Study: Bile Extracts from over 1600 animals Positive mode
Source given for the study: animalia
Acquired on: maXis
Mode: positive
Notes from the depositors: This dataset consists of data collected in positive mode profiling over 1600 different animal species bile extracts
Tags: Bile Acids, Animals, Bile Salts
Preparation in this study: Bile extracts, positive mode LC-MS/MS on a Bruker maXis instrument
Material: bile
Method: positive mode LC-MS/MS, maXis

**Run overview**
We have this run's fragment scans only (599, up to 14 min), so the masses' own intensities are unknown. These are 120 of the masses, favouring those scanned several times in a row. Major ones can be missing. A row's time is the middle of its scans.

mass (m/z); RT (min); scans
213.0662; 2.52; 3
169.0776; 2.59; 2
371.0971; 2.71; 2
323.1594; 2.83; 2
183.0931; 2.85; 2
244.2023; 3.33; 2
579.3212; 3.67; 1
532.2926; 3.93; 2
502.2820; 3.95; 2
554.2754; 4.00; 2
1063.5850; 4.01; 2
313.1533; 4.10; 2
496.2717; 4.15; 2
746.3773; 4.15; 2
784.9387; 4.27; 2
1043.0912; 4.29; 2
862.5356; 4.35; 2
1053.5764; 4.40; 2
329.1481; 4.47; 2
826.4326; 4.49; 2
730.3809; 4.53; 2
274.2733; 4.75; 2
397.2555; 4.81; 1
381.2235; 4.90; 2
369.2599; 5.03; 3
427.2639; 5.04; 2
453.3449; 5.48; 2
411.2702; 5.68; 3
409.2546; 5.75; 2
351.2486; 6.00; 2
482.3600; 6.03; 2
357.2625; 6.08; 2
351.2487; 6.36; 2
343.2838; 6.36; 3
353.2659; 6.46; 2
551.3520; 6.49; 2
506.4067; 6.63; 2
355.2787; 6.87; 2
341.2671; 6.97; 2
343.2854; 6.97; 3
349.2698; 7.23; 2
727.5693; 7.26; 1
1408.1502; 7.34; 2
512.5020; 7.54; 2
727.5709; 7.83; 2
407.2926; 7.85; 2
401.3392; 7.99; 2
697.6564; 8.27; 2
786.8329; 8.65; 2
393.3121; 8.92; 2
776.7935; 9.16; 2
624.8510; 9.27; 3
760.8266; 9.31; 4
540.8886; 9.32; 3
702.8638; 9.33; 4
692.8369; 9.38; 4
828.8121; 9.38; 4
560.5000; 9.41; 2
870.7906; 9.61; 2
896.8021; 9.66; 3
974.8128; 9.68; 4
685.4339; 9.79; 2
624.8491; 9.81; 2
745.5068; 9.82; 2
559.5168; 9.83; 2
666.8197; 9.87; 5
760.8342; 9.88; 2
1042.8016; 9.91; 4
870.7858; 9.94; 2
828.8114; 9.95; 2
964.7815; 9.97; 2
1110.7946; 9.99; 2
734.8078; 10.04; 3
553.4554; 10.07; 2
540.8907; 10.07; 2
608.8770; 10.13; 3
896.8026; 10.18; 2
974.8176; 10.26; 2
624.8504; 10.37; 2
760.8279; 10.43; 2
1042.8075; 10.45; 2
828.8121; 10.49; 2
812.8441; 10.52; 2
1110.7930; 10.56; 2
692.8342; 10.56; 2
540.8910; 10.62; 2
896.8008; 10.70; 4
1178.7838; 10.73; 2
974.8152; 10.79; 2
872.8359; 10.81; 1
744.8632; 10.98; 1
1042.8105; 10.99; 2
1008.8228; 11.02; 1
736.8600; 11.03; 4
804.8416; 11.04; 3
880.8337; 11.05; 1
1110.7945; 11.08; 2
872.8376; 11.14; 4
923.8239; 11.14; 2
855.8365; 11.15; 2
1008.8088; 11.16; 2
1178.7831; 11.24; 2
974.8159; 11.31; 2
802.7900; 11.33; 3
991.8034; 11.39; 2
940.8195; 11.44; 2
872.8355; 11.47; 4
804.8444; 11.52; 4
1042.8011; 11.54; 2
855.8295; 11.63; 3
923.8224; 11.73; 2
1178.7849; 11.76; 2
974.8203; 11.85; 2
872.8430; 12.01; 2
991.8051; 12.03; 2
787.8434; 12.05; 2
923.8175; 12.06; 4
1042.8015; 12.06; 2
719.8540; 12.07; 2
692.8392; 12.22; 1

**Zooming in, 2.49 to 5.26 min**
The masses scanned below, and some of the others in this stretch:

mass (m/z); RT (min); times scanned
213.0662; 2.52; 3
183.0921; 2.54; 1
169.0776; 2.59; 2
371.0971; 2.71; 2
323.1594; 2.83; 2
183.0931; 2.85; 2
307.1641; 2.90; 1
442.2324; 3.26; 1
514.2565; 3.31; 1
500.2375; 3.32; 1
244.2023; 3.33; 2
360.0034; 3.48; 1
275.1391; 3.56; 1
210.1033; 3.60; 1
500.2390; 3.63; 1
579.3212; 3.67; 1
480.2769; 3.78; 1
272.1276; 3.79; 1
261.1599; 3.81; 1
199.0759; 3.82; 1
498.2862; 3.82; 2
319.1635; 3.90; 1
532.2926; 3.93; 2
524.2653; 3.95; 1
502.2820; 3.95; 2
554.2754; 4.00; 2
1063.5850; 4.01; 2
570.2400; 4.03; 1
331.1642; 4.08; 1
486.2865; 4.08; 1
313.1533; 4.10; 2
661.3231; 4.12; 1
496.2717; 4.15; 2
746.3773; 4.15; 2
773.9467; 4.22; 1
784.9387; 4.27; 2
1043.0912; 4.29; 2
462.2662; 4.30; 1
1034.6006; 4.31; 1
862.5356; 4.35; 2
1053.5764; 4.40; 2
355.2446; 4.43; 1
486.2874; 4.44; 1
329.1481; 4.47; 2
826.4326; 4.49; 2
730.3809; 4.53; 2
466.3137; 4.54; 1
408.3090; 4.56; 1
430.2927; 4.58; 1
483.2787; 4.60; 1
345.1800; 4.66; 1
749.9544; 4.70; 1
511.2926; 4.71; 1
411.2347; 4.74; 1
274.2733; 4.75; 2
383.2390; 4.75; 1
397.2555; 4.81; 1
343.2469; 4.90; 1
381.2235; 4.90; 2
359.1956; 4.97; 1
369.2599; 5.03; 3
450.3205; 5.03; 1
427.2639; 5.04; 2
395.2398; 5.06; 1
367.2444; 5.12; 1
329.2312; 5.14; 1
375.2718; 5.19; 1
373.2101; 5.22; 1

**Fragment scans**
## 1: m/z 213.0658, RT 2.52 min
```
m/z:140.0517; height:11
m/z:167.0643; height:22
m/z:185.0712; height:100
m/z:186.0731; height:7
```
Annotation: Likely formula C12H8N2O2 ([M+H]+, ion C12H9N2O2+). This scan alone may not settle the call. Confidence 0.80.
Possible structures for C12H8N2O2 [M+H]+ (probability):
  9H-beta-carboline-3-carboxylic acid, O=C(O)c1cc2c3ccccc3nc-2c[nH]1, p=0.11
  9H-pyrido[3,4-b]indole-3-carboxylic acid, O=C(O)c1cc2c(cn1)[nH]c1ccccc12, p=0.04
  none of these, p=0.85
Assigned peaks:
  185.0712 C11H9N2O+ (loss of CO)

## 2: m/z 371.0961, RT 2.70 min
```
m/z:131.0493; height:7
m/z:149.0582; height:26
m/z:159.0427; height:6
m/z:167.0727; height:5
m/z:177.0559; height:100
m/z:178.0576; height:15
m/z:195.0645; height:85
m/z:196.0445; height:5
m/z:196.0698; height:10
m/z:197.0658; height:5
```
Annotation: Ion formula probably C16H19O10+. Confidence 0.63.
Assigned peaks:
  131.0493 C9H7O+
  149.0582 C9H9O2+
  159.0427 C10H7O2+
  177.0559 C10H9O3+
  195.0645 C10H11O4+
  197.0658 C6H13O7+

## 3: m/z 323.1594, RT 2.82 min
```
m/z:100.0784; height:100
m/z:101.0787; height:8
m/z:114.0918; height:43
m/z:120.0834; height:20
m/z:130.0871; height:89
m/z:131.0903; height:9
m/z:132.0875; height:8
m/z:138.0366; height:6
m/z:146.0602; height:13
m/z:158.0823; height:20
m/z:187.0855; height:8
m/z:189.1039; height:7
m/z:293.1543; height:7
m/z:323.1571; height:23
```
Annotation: Ion formula probably C16H23N2O5+. Another ion of the same compound would help confirm this. Confidence 0.52.
Assigned peaks:
  114.0918 C6H12NO+
  130.0871 C6H12NO2+
  146.0602 C9H8NO+
  158.0823 C7H12NO3+
  187.0855 C11H11N2O+
  323.1571 C16H23N2O5+ precursor

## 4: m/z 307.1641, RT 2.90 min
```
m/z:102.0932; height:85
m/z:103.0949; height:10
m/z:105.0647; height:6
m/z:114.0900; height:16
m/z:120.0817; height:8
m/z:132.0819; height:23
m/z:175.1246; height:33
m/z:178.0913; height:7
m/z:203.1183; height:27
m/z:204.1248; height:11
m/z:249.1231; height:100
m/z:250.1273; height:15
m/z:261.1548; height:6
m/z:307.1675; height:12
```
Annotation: Ion formula probably C16H23N2O4+. Another ion of the same compound would help confirm this. Confidence 0.71.
Assigned peaks:
  105.0647 C3H9N2O2+
  114.0900 C6H12NO+
  120.0817 C8H10N+
  132.0819 C9H10N+
  203.1183 C12H15N2O+
  249.1231 C13H17N2O3+ (loss of C3H6O)
  307.1675 C16H23N2O4+ precursor

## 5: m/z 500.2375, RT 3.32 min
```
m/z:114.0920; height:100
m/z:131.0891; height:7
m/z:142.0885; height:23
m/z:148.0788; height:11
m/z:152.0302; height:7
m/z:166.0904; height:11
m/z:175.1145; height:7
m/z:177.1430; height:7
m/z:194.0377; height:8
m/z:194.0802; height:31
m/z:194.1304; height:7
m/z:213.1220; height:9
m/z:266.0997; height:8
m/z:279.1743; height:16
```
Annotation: Ion formula probably C26H39NNaO5S+. Another ion of the same compound would help confirm this. Confidence 0.51.
Assigned peaks:
  114.0920 C6H12NO+
  131.0891 C7H15S+
  148.0788 C6H14NOS+
  152.0302 C5H7NNaO3+
  166.0904 C6H16NO2S+
  175.1145 C9H19OS+

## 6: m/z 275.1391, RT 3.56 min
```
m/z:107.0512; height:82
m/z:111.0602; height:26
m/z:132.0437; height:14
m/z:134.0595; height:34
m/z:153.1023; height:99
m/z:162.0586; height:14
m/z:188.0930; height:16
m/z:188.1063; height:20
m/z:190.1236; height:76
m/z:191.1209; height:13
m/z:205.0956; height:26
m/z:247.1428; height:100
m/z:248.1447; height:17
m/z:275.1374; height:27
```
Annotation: Ion formula probably C15H19N2O3+. Confidence 0.52.
Assigned peaks:
  132.0437 C8H6NO+
  134.0595 C8H8NO+
  153.1023 C8H13N2O+
  188.1063 C12H14NO+ (loss of C3H5NO2)
  190.1236 C12H16NO+ (loss of C3H3NO2)
  205.0956 C11H13N2O2+ (loss of C4H6O)
  247.1428 C14H19N2O2+ (loss of CO)
  275.1374 C15H19N2O3+ precursor

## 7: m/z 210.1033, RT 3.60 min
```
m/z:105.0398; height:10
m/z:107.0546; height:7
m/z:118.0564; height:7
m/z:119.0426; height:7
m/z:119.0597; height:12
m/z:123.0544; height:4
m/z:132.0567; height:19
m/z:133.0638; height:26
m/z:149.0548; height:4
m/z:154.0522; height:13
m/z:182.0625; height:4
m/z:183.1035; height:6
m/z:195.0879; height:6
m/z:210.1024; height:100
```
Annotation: Mass differences fit C6H6 to 132.0567. Ranked ion formulas (unconfirmed): C13H12N3+ 0.14. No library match.

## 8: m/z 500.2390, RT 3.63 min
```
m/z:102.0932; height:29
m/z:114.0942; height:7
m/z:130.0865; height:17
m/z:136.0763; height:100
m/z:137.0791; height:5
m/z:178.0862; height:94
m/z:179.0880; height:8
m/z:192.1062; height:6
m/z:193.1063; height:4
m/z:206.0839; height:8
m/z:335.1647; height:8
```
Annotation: Ion formula probably C26H39NNaO5S+. Another ion of the same compound would help confirm this. Confidence 0.57.
Assigned peaks:
  130.0865 C6H12NO2+
  136.0763 C8H10NO+
  178.0862 C10H12NO2+
  192.1062 C8H18NO2S+
  193.1063 C8H17O5+
  206.0839 C8H16NO3S+

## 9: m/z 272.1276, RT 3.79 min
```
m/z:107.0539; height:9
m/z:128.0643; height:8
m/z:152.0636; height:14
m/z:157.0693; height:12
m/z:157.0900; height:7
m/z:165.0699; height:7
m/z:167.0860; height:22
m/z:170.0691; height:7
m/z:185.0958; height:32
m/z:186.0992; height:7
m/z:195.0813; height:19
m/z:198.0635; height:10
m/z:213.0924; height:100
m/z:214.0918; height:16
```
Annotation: The ion is C16H18NO3+. Confidence 0.97.
Assigned peaks:
  165.0699 C13H9+
  167.0860 C13H11+
  185.0958 C13H13O+ (loss of C3H5NO2)
  195.0813 C14H11O+ (loss of C2H7NO2)
  213.0924 C14H13O2+ (loss of C2H5NO)

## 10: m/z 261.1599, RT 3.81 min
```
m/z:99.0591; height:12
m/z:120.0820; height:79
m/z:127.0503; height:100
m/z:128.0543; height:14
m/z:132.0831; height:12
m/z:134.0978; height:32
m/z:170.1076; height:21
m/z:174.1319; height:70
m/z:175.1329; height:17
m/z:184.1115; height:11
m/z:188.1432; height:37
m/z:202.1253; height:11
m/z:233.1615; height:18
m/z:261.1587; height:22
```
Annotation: Ion formula probably C15H21N2O2+. Confidence 0.56.
Assigned peaks:
  120.0820 C8H10N+
  127.0503 C5H7N2O2+
  184.1115 C13H14N+ (loss of C2H7NO2)
  188.1432 C13H18N+ (loss of C2H3NO2)
  261.1587 C15H21N2O2+ precursor

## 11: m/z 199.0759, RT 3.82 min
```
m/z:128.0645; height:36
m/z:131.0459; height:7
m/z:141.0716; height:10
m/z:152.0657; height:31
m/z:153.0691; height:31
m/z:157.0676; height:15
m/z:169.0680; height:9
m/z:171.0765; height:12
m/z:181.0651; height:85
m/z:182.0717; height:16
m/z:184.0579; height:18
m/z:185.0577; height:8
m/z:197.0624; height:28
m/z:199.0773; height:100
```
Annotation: Mass differences fit H2O to 181.0651. No confident formula. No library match.

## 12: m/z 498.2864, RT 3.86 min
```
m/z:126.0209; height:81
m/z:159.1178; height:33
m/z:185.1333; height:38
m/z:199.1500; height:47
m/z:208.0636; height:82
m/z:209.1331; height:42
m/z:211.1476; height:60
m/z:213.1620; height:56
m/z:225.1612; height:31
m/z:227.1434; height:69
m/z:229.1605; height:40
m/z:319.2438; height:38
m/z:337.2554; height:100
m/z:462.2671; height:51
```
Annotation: The ion is C26H44NO6S+. Confidence 1.00. Class: Steroids and steroid derivatives.
Assigned peaks:
  126.0209 C2H8NO3S+
  159.1178 C12H15+
  185.1333 C14H17+
  199.1500 C12H23S+
  208.0636 C7H14NO4S+
  209.1331 C16H17+
  211.1476 C16H19+
  213.1620 C16H21+
  225.1612 C17H21+
  227.1434 C16H19O+
  462.2671 C26H40NO4S+ (loss of 2 H2O)

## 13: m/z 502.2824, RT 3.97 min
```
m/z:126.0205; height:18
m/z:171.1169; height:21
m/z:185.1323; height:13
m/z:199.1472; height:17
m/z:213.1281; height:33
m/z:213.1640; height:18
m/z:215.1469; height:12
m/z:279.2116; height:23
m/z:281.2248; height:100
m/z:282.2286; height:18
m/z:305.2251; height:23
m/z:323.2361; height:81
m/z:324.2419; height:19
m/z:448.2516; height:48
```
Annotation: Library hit: OC1CC2CC(O)CCC2(C)C2CC(O)C3(C)C(C(C)CC(=O)NCCS(=O)(=O)O)CCC3C12; C25H43NO7S; [M+H]+.
Assigned peaks:
  126.0205 C2H8NO3S+
  171.1169 C13H15+
  185.1323 C14H17+
  199.1472 C15H19+
  213.1281 C15H17O+
  213.1640 C16H21+
  215.1469 C12H23OS+
  279.2116 C18H31S+
  305.2251 C23H29+
  323.2361 C23H31O+
  448.2516 C25H38NO4S+ (loss of 3 H2O)

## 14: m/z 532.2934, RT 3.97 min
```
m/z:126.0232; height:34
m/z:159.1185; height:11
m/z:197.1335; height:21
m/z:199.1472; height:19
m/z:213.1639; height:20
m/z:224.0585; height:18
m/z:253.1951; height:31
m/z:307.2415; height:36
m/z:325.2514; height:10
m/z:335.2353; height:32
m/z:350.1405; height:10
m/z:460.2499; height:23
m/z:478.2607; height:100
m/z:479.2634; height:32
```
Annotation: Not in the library, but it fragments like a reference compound (CC(CCC(O)C(C)C(=O)NCCS(=O)(=O)O)C1CCC2C3C(O)CC4CC(O)CCC4(C)C3CC(O)C12C) offset by -42.0470 = -C3H6. Likely C26H45NO8S, observed as [M+H]+. The link is tentative.
Assigned peaks:
  126.0232 C2H8NO3S+
  159.1185 C9H19S+
  197.1335 C15H17+
  199.1472 C15H19+
  213.1639 C16H21+
  253.1951 C19H25+
  307.2415 C23H31+
  335.2353 C24H31O+
  460.2499 C26H38NO4S+
  478.2607 C26H40NO5S+ (loss of 3 H2O)

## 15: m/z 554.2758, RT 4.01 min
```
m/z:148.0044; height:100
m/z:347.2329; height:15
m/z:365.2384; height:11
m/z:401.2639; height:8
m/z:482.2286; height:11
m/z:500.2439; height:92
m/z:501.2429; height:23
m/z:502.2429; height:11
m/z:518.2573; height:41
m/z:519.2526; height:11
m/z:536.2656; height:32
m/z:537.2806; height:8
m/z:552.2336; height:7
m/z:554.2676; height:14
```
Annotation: Elutes with scan 14, and the two masses fit one molecule, C26H45NO8S, as [M+H]+ there and [M+Na]+ here. Tentatively CC(CC(O)C(=O)NCCS(=O)(=O)O)C1CCC2C3C(O)CC4CC(O)CCC4(C)C3CC(O)C12C or a related isomer (C26H45NO8S, [M+Na]+). Confidence 0.51. Class: Steroids and steroid derivatives.
Possible structures for C26H45NO8S [M+Na]+ (probability):
  CC(CC(O)C(=O)NCCS(=O)(=O)O)C1CCC2C3C(O)CC4CC(O)CCC4(C)C3CC(O)C12C, p=0.39
  CC(CC(O)C(=O)NCCS(=O)(=O)O)C1CC(O)C2C3C(O)CC4CC(O)CCC4(C)C3CCC12C, p=0.05
  none of these, p=0.56
Assigned peaks:
  148.0044 C2H7NNaO3S+
  401.2639 C23H38NaO4+
  536.2656 C26H43NNaO7S+ (loss of H2O)

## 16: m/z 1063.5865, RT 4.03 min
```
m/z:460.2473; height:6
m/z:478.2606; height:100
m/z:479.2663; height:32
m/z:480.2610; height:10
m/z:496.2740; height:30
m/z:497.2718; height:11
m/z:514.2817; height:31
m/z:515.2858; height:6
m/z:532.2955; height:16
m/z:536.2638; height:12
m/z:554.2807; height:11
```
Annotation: Comes out with scan 14, and the two masses fit one molecule, C26H45NO8S, as [M+H]+ there and [2M+H]+ here. The ion is then C52H91N2O16S2+.

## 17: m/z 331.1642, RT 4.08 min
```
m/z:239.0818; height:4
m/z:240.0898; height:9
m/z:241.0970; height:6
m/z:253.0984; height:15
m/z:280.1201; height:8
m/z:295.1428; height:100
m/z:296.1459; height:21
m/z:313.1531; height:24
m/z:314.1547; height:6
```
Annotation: Likely formula C18H22N2O4 ([M+H]+, ion C18H23N2O4+). Confidence 0.78.
Assigned peaks:
  241.0970 C14H13N2O2+ (loss of C4H10O2)
  253.0984 C15H13N2O2+
  295.1428 C18H19N2O2+ (loss of 2 H2O)
  313.1531 C18H21N2O3+ (loss of H2O)

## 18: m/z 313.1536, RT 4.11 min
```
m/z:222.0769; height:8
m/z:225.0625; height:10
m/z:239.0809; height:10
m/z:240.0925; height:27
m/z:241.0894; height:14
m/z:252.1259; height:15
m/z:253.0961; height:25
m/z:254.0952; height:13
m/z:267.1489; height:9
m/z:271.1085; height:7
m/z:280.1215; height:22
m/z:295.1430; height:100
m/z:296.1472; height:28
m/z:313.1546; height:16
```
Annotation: Elutes with scan 17, and together they fit one molecule, C18H22N2O4, as [M+H]+ there and [M+H-H2O]+ here. So this ion is probably C18H21N2O3+.
Assigned peaks:
  239.0809 C14H11N2O2+ (loss of C4H10O)
  253.0961 C15H13N2O2+ (loss of C3H8O)
  267.1489 C17H19N2O+ (loss of CH2O2)
  271.1085 C15H15N2O3+ (loss of C3H6)
  295.1430 C18H19N2O2+ (loss of H2O)
  313.1546 C18H21N2O3+ precursor

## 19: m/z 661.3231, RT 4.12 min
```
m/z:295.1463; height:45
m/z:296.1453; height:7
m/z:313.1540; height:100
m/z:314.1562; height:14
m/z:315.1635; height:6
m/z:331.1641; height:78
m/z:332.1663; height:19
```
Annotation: Elutes with scan 17, and the two masses fit one molecule, C18H22N2O4, as [M+H]+ there and [2M+H]+ here. From this scan alone: Ion formula probably C32H53O12S+. Another ion of the same compound would help confirm this. Much of the strong signal is not assigned to this ion.

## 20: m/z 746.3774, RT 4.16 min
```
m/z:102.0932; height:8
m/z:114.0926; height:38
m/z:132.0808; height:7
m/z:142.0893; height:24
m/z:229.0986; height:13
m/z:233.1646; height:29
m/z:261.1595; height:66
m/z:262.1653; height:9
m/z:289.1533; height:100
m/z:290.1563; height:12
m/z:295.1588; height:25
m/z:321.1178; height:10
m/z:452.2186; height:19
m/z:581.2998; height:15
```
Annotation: Fragments with one fitting formula: 132.0808 C9H10N+, 114.0926 C6H12NO+. No confident formula. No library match.

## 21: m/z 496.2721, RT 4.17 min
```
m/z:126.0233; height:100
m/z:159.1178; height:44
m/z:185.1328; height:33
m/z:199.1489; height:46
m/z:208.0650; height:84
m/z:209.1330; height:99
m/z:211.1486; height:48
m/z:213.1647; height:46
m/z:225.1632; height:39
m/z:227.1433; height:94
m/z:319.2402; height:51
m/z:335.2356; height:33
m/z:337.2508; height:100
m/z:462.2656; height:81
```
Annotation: Likely formula C26H43NO7S ([M+H-H2O]+, ion C26H42NO6S+). Confidence 0.76. Class: Steroids and steroid derivatives.
Possible structures (probability):
  CC(CCC(=O)NCCS(=O)(=O)O)C1CCC2C3=CCC4CC(O)CCC4(C)C3=CC(O)C21C as [M+H]+ (in silico), p=0.10
  CC(CCC(=O)NCCS(=O)(=O)O)C1CCC2C3C(O)CC4CC(=O)CCC4(C)C3CC(O)C12C as [M+H-H2O]+, p=0.09
  none of these, p=0.81
Assigned peaks:
  126.0233 C2H8NO3S+
  159.1178 C12H15+
  185.1328 C14H17+
  199.1489 C15H19+
  208.0650 C7H14NO4S+
  209.1330 C16H17+
  211.1486 C16H19+
  213.1647 C16H21+
  225.1632 C17H21+
  227.1433 C16H19O+
  319.2402 C24H31+
  335.2356 C24H31O+
  337.2508 C24H33O+

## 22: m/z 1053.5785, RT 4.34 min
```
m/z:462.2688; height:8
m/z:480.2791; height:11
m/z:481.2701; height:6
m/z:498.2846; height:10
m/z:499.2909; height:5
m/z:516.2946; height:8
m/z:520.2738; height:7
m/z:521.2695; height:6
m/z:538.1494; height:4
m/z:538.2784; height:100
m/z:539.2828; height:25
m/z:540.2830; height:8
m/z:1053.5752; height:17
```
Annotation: The ion is C52H90N2NaO14S2+. Much of the strong signal is not assigned to this ion.

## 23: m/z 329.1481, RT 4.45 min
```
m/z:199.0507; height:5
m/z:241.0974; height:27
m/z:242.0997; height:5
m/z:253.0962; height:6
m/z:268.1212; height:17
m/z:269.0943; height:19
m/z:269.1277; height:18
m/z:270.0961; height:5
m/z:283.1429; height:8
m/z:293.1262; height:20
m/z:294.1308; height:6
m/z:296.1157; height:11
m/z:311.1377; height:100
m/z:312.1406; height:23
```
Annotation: Likely formula C18H20N2O4 ([M+H]+, ion C18H21N2O4+). Confidence 0.94.
Possible structures for C18H20N2O4 [M+H]+ (probability):
  COc1cccc(-n2cc(C(=O)O)c3c2C(C(C)C)CC(=O)N3)c1, p=0.46
  CCc1c(-c2ccc(N3CCCC3)cc2)[nH]c(=O)c(C(=O)O)c1O, p=0.03
  none of these, p=0.51
Assigned peaks:
  199.0507 C11H7N2O2+
  241.0974 C14H13N2O2+ (loss of C4H8O2)
  253.0962 C15H13N2O2+ (loss of C3H8O2)
  269.1277 C16H17N2O2+ (loss of C2H4O2)
  283.1429 C17H19N2O2+ (loss of CH2O2)
  293.1262 C18H17N2O2+ (loss of 2 H2O)
  311.1377 C18H19N2O3+ (loss of H2O)

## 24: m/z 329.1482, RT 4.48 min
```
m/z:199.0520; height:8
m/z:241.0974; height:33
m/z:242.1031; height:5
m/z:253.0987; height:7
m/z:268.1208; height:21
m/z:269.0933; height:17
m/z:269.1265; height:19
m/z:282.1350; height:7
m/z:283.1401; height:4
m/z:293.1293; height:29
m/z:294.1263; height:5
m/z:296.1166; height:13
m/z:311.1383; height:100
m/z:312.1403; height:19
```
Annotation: Likely formula C18H20N2O4 ([M+H]+, ion C18H21N2O4+). Confidence 0.94.
Possible structures for C18H20N2O4 [M+H]+ (probability):
  COc1cccc(-n2cc(C(=O)O)c3c2C(C(C)C)CC(=O)N3)c1, p=0.46
  CCc1c(-c2ccc(N3CCCC3)cc2)[nH]c(=O)c(C(=O)O)c1O, p=0.03
  none of these, p=0.51
Assigned peaks:
  241.0974 C14H13N2O2+ (loss of C4H8O2)
  253.0987 C15H13N2O2+ (loss of C3H8O2)
  269.0933 C15H13N2O3+ (loss of C3H8O)
  269.1265 C16H17N2O2+ (loss of C2H4O2)
  293.1293 C18H17N2O2+ (loss of 2 H2O)
  311.1383 C18H19N2O3+ (loss of H2O)

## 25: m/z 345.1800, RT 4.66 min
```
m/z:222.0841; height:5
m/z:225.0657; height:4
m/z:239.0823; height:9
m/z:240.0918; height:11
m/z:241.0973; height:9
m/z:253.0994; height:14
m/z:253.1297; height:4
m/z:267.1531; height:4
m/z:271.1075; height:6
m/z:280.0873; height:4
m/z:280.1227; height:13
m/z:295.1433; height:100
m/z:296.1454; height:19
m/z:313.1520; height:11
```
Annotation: Likely formula C19H24N2O4 ([M+H]+, ion C19H25N2O4+). Confidence 0.84.
Assigned peaks:
  241.0973 C14H13N2O2+
  271.1075 C15H15N2O3+ (loss of C4H10O)
  295.1433 C18H19N2O2+
  313.1520 C18H21N2O3+ (loss of CH4O)

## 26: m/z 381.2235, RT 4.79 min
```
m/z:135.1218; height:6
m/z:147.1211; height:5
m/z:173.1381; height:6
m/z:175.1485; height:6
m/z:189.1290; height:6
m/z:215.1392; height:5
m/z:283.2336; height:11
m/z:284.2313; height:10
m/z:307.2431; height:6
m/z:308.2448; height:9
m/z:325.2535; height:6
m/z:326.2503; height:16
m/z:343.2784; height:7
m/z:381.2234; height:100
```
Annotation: No confident formula. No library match.

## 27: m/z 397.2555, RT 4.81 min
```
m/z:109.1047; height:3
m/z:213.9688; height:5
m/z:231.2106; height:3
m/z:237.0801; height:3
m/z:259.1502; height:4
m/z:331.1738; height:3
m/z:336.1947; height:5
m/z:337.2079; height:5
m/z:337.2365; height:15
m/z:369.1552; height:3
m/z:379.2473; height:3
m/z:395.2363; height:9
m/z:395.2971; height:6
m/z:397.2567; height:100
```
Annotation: Mass differences fit H2O to 379.2473, C2H4O2 to 337.2365. No confident formula. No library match.

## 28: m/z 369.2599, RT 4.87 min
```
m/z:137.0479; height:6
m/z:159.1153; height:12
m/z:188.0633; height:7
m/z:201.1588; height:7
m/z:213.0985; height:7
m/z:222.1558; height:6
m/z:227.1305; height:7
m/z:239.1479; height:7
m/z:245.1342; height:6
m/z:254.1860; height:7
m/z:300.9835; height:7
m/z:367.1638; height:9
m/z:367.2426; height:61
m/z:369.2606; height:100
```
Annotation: Ion formula probably C21H37O5+. Another ion of the same compound would help confirm this.

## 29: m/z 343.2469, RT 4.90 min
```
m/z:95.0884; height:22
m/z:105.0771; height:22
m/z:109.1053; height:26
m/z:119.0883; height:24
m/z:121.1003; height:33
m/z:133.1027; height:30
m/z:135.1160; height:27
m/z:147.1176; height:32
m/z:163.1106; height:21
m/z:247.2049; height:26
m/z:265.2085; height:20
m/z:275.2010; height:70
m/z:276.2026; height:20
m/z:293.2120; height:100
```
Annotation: Ion formula probably C19H35O5+. Confidence 0.54.
Assigned peaks:
  121.1003 C9H13+
  135.1160 C10H15+
  147.1176 C11H15+
  163.1106 C11H15O+
  247.2049 C17H27O+
  275.2010 C18H27O2+
  293.2120 C18H29O3+

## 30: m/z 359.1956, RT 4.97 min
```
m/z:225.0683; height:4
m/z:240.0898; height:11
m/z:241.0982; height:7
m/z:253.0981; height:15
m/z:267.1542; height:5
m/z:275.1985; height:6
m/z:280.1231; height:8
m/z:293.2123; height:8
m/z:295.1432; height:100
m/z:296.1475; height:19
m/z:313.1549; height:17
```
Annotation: Likely formula C20H26N2O4 ([M+H]+, ion C20H27N2O4+). Confidence 0.80.
Possible structures for C20H26N2O4 [M+H]+ (probability):
  Terreusinone A, COC(c1cc2c([nH]1)C(=O)c1cc(C(OC)C(C)C)[nH]c1C2=O)C(C)C, p=0.40
  none of these, p=0.60
Assigned peaks:
  241.0982 C14H13N2O2+
  275.1985 C18H27O2+ (loss of C2N2O2)
  295.1432 C18H19N2O2+
  313.1549 C18H21N2O3+ (loss of C2H6O)

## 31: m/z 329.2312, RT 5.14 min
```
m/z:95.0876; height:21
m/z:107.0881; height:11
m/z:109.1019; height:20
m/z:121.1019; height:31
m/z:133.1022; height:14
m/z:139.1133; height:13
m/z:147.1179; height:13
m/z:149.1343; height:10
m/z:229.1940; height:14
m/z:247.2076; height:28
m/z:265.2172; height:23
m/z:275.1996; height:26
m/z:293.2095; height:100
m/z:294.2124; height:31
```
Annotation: The ion is C18H33O5+. Confidence 1.00. Class: Fatty Acyls.
Assigned peaks:
  109.1019 C8H13+
  121.1019 C9H13+
  133.1022 C10H13+
  147.1179 C11H15+
  229.1940 C17H25+
  247.2076 C17H27O+
  265.2172 C17H29O2+ (loss of CH2O2 + H2O)
  275.1996 C18H27O2+ (loss of 3 H2O)
  293.2095 C18H29O3+ (loss of 2 H2O)

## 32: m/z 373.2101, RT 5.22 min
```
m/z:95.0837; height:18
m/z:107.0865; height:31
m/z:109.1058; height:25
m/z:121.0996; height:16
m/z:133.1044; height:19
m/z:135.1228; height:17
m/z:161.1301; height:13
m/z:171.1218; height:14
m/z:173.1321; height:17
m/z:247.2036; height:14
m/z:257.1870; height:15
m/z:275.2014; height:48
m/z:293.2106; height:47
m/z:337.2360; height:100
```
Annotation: Mass differences fit HCl to 337.2360. Fragments with one fitting formula: 107.0865 C8H11+. No confident formula. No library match.

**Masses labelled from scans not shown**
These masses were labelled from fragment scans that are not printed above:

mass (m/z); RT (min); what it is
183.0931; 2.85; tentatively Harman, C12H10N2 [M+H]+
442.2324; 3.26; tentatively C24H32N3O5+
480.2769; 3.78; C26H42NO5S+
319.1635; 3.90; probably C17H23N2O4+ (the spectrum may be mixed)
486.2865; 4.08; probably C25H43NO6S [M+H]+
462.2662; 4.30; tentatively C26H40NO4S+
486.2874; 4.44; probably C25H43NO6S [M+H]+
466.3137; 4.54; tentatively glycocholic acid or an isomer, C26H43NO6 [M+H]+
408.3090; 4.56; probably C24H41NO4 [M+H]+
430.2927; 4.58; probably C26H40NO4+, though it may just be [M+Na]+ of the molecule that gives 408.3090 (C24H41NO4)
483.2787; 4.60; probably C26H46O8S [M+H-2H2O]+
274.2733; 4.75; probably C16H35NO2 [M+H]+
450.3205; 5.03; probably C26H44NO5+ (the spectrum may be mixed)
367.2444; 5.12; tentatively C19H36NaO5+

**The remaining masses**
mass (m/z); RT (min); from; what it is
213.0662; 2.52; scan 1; probably C12H8N2O2 [M+H]+
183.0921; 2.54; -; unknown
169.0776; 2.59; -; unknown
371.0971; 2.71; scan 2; tentatively C16H19O10+
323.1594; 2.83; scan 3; tentatively C16H23N2O5+
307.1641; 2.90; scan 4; tentatively C16H23N2O4+
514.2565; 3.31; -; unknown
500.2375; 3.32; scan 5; tentatively C26H39NNaO5S+
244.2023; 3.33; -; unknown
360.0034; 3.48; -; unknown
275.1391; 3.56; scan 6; tentatively C15H19N2O3+
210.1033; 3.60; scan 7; unknown
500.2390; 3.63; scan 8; tentatively C26H39NNaO5S+
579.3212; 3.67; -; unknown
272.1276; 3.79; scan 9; C16H18NO3+
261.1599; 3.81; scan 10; tentatively C15H21N2O2+
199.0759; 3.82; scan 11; unknown
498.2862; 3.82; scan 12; C26H44NO6S+
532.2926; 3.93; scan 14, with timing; probably [M+H]+ of the molecule that gives 554.2754 (C26H45NO8S)
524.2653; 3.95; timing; probably [M+Na]+ of the molecule that gives 502.2820 (C25H43NO7S)
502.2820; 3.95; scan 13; putatively CC(CC(=O)NCCS(=O)(=O)O)C1CCC2C3C(O)CC4CC(O)CCC4(C)C3CC(O)C12C, C25H43NO7S [M+H]+
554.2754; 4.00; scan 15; tentatively CC(CC(O)C(=O)NCCS(=O)(=O)O)C1CCC2C3C(O)CC4CC(O)CCC4(C)C3CC(O)C12C or an isomer, C26H45NO8S [M+Na]+
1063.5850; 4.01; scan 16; probably C26H45NO8S [2M+H]+
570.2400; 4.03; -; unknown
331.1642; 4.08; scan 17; probably C18H22N2O4 [M+H]+
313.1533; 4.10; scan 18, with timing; probably [M+H-H2O]+ of the molecule that gives 331.1642 (C18H22N2O4)
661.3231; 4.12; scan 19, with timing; tentatively C32H53O12S+ (the spectrum may be mixed), though it may just be [2M+H]+ of the molecule that gives 331.1642 (C18H22N2O4)
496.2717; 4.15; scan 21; probably C26H43NO7S [M+H-H2O]+
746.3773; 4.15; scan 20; unknown
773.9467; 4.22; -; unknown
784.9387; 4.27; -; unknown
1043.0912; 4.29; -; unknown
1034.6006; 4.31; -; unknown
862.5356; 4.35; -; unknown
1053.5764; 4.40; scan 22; probably C52H90N2NaO14S2+ (the spectrum may be mixed)
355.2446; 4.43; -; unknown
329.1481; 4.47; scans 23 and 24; probably C18H20N2O4 [M+H]+
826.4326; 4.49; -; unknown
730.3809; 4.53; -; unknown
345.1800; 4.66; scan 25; probably C19H24N2O4 [M+H]+
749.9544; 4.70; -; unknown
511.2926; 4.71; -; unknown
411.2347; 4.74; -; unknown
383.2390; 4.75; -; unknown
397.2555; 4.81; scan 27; unknown
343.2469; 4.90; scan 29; tentatively C19H35O5+
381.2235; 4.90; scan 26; unknown
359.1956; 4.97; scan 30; probably C20H26N2O4 [M+H]+
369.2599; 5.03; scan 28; tentatively C21H37O5+
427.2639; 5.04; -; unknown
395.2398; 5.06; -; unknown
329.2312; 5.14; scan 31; C18H33O5+
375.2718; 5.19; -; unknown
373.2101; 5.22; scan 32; unknown

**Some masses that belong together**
- At 3.95 min, 2 masses probably come from one molecule, putatively CC(CC(=O)NCCS(=O)(=O)O)C1CCC2C3C(O)CC4CC(O)CCC4(C)C3CC(O)C12C (C25H43NO7S): 502.2820 [M+H]+ and 524.2653 [M+Na]+.
- At 4.00 min, 2 masses probably come from one molecule, tentatively CC(CC(O)C(=O)NCCS(=O)(=O)O)C1CCC2C3C(O)CC4CC(O)CCC4(C)C3CC(O)C12C or an isomer (C26H45NO8S): 554.2754 [M+Na]+ and 532.2926 [M+H]+.
- At 4.08 min, 2 masses probably come from one molecule, C18H22N2O4: 331.1642 [M+H]+ and 313.1533 [M+H-H2O]+.